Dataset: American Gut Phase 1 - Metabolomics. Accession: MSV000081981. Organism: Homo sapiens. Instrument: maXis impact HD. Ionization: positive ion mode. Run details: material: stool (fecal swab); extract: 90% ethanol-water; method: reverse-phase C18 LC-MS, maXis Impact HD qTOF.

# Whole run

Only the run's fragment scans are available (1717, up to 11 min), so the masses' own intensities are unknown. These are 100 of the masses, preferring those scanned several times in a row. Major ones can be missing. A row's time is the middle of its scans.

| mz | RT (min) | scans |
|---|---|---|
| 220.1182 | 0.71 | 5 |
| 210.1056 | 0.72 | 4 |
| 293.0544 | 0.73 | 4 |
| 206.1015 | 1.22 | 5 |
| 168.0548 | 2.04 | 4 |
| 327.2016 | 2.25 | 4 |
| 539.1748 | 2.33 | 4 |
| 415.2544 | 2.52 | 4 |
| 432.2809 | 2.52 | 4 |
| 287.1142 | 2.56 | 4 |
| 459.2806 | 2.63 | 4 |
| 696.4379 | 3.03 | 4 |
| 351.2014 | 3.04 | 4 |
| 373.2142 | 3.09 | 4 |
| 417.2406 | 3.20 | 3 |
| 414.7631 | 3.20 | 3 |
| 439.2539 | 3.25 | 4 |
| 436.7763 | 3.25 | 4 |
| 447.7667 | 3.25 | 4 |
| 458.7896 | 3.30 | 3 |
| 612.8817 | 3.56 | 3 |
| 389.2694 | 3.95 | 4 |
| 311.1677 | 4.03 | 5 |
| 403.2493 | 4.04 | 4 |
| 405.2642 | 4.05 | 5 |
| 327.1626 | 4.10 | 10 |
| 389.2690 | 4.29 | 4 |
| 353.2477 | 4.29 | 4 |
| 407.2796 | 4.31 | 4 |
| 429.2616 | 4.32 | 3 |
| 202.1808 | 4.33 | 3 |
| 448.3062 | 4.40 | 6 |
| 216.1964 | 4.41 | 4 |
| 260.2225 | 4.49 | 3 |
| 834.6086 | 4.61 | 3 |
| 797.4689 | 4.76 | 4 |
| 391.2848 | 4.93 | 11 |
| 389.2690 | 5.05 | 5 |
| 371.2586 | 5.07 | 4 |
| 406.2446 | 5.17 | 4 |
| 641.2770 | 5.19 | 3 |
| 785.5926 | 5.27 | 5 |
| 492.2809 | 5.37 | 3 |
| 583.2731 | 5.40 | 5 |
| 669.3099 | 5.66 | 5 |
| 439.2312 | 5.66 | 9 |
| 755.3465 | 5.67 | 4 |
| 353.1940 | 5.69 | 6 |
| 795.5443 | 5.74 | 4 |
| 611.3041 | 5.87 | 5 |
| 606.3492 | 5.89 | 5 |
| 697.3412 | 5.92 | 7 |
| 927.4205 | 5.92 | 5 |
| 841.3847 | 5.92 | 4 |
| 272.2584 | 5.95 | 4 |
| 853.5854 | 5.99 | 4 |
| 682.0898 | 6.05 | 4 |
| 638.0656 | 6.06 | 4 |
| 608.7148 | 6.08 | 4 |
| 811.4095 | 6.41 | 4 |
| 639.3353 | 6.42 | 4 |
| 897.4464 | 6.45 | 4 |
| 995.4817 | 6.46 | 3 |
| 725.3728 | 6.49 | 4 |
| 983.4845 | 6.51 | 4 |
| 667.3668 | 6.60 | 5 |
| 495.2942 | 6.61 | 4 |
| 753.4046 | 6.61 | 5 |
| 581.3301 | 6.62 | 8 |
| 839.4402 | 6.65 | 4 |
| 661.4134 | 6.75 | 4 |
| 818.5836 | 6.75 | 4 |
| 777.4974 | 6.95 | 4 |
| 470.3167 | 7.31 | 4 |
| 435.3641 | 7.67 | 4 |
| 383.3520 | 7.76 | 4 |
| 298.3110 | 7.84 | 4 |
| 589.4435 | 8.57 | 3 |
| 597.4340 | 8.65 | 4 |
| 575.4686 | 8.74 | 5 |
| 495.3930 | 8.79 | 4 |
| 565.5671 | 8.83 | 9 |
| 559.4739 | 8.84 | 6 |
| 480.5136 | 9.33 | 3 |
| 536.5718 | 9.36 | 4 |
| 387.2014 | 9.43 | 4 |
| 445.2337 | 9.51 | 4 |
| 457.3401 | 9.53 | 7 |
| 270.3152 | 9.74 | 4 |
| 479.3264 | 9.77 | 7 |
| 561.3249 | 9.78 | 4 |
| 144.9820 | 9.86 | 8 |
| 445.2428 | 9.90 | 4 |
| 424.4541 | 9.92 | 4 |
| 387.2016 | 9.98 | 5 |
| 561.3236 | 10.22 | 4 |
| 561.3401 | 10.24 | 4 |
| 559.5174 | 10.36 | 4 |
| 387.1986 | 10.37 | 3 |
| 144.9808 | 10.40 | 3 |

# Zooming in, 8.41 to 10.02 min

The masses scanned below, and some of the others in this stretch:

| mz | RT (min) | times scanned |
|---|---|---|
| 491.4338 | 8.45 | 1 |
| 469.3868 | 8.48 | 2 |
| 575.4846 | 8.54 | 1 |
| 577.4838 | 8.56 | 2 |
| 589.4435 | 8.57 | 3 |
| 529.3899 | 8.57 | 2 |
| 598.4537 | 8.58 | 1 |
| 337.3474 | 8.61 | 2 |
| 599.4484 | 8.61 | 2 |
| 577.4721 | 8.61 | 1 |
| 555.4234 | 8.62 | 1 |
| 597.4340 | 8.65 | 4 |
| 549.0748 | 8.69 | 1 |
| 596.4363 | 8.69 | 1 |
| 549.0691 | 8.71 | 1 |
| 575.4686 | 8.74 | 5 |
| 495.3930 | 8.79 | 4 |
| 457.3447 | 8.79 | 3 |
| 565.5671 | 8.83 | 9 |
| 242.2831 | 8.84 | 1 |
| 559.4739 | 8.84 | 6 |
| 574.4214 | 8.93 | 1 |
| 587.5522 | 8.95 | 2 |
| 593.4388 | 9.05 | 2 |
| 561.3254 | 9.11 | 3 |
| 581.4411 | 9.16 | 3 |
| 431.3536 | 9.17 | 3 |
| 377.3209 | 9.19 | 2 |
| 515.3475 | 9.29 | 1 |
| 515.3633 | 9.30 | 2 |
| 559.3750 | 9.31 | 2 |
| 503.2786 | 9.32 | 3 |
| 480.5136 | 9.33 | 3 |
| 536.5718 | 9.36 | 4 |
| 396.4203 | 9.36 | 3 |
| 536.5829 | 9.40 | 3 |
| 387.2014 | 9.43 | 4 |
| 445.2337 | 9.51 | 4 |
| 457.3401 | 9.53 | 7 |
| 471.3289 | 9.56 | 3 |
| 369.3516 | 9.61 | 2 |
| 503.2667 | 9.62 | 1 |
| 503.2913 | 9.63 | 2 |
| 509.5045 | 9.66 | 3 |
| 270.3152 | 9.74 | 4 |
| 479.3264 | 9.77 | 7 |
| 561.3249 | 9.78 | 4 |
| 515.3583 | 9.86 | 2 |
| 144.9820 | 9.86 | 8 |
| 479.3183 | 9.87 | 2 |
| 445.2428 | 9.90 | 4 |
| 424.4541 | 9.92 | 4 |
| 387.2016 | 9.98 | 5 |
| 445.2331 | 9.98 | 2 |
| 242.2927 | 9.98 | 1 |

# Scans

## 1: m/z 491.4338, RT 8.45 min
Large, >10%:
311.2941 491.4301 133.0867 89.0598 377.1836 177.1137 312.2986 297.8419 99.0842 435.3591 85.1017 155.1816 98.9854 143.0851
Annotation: Ion formula C28H59O6+; adduct and structure open. This scan alone may not settle the call. Some main peaks are unassigned, so the spectrum may be mixed.

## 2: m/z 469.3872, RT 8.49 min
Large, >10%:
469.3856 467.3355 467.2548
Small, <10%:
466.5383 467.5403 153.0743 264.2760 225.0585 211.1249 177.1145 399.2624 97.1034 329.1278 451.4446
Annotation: Best ion formula, uncertain: C26H54NaO5+. Another ion of the same compound would help confirm this.

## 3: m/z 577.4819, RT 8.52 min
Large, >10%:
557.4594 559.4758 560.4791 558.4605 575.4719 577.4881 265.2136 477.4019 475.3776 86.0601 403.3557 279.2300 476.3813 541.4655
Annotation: Assigned product ions: 475.3776 C30H51O4+, 403.3557 C27H47O2+. Best ion formula, uncertain: C36H65O5+.

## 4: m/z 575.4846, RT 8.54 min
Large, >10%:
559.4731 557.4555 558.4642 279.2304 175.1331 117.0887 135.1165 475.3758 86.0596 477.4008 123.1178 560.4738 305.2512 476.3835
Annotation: Small ions: 135.1165 C10H15+, 86.0596 C4H8NO+. Formula: undetermined. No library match.

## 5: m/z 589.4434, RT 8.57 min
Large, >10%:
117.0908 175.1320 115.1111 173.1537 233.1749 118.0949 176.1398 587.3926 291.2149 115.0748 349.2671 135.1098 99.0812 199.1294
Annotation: Best ion formula, uncertain: C36H61O6+. This scan alone may not settle the call. (p = 0.75)

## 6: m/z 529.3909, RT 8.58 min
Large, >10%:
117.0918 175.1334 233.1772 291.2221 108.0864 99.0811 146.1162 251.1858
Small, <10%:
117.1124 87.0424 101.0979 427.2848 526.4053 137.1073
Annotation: Best ion formula, uncertain: C33H53O5+. This scan alone may not settle the call.

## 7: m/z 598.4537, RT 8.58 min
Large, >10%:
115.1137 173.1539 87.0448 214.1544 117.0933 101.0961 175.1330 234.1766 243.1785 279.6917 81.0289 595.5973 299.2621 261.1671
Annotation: Best ion formula, uncertain: C30H64NO10+. This scan alone may not settle the call.

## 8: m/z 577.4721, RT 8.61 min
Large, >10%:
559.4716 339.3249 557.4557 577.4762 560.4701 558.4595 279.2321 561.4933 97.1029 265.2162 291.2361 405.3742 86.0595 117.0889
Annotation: Small ions: 86.0595 C4H8NO+. Formula: undetermined. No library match.

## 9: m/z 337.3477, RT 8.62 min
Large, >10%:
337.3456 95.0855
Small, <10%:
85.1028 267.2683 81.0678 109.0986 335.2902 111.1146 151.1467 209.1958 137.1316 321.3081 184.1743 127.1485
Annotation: Best ion formula, uncertain: C23H45O+. This scan alone may not settle the call.

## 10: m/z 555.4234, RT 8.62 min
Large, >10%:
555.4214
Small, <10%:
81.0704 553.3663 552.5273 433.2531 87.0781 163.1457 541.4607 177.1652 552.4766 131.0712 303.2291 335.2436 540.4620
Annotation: Best ion formula, uncertain: C30H60NaO7+. This scan alone may not settle the call.

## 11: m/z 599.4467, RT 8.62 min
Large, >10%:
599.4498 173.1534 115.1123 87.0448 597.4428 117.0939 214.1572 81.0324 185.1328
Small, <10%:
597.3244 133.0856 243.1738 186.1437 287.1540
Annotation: Best ion formula, uncertain: C32H64NaO8+. Another ion of the same compound would help confirm this. (p = 0.58)

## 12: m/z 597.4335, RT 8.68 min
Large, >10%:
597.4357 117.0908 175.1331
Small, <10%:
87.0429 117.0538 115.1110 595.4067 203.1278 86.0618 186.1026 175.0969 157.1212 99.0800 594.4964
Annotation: Best ion formula, uncertain: C32H62NaO8+. Another ion of the same compound would help confirm this. (p = 0.70)

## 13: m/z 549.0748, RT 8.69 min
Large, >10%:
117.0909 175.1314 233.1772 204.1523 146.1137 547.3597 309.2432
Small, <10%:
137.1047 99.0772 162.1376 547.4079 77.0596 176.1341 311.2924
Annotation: Small ions: 77.0596 C3H9O2+. Formula: undetermined. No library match.

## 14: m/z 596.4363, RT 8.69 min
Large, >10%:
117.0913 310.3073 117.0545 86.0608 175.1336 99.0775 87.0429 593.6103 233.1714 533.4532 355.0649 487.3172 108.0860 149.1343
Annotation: Best ion formula, uncertain: C30H62NO10+. Some main peaks are unassigned, so the spectrum may be mixed.

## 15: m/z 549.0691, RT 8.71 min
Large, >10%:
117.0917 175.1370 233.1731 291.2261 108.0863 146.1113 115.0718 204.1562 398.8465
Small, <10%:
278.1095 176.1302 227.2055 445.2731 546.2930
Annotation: Small ions: 117.0917 C6H13O2+. Formula: undetermined. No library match.

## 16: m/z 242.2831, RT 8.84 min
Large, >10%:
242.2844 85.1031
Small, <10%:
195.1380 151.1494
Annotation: Best ion formula, uncertain: C16H36N+.

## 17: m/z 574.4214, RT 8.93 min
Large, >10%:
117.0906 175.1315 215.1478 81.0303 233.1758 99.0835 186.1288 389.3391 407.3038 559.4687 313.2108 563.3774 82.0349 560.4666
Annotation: Formula: undetermined. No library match.

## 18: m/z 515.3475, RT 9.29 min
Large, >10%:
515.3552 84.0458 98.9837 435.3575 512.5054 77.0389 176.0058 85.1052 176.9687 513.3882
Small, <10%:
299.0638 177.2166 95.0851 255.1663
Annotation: Small ions: 95.0851 C7H11+, 77.0389 C6H5+. Formula: undetermined. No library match.

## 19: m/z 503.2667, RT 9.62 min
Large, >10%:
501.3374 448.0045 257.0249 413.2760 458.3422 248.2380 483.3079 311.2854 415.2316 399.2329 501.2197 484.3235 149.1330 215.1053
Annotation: Small ions: 149.1330 C11H17+. Formula: undetermined. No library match.

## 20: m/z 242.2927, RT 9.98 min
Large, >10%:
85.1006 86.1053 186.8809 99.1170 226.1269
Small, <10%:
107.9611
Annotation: Formula: undetermined. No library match.

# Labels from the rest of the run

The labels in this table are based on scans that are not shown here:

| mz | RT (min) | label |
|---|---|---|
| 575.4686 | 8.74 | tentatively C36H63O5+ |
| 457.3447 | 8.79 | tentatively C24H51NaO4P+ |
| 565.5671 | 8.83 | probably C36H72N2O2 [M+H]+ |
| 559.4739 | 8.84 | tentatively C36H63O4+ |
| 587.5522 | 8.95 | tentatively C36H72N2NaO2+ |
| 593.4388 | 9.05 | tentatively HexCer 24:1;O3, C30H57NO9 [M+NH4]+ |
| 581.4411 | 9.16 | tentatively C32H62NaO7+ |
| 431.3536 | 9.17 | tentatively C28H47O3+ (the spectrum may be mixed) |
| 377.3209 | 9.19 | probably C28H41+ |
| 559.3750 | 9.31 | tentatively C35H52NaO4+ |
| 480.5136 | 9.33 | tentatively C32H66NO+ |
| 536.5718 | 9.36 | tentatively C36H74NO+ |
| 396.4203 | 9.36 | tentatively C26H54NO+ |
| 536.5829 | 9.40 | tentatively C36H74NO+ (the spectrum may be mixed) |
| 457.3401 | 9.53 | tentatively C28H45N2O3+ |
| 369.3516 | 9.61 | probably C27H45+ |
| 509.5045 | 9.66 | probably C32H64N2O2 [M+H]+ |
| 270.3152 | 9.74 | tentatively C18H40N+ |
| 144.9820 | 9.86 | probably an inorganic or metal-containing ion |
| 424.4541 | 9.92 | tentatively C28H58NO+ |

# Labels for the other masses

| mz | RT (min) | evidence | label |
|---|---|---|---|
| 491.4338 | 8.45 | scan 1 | probably C28H59O6+ (the spectrum may be mixed) |
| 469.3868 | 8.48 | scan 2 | tentatively C26H54NaO5+ |
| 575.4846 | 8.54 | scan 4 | not assigned |
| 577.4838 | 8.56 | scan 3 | tentatively C36H65O5+ |
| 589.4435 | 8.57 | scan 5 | tentatively C36H61O6+ |
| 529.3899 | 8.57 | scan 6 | tentatively C33H53O5+ |
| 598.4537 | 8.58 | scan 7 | tentatively C30H64NO10+ |
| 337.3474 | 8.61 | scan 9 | tentatively C23H45O+ |
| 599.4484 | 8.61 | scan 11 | tentatively C32H64NaO8+ |
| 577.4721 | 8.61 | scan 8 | not assigned |
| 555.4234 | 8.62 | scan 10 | tentatively C30H60NaO7+ |
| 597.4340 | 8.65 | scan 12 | tentatively C32H62NaO8+ |
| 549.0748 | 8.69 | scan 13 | not assigned |
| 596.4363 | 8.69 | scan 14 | tentatively C30H62NO10+ (the spectrum may be mixed) |
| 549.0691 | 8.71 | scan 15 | not assigned |
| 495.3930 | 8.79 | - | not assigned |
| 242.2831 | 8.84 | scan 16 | tentatively C16H36N+ |
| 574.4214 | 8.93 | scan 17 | not assigned |
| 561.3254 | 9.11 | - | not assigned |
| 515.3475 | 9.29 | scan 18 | not assigned |
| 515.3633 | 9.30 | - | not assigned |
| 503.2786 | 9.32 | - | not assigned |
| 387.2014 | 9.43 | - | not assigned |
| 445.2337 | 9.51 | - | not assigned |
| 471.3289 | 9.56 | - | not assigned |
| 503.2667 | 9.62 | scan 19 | not assigned |
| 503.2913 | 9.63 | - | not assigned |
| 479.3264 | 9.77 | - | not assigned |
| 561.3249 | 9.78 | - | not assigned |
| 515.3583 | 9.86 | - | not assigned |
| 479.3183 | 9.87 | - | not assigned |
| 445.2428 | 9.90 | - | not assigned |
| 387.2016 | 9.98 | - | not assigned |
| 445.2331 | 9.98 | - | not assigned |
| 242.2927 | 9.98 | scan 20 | not assigned |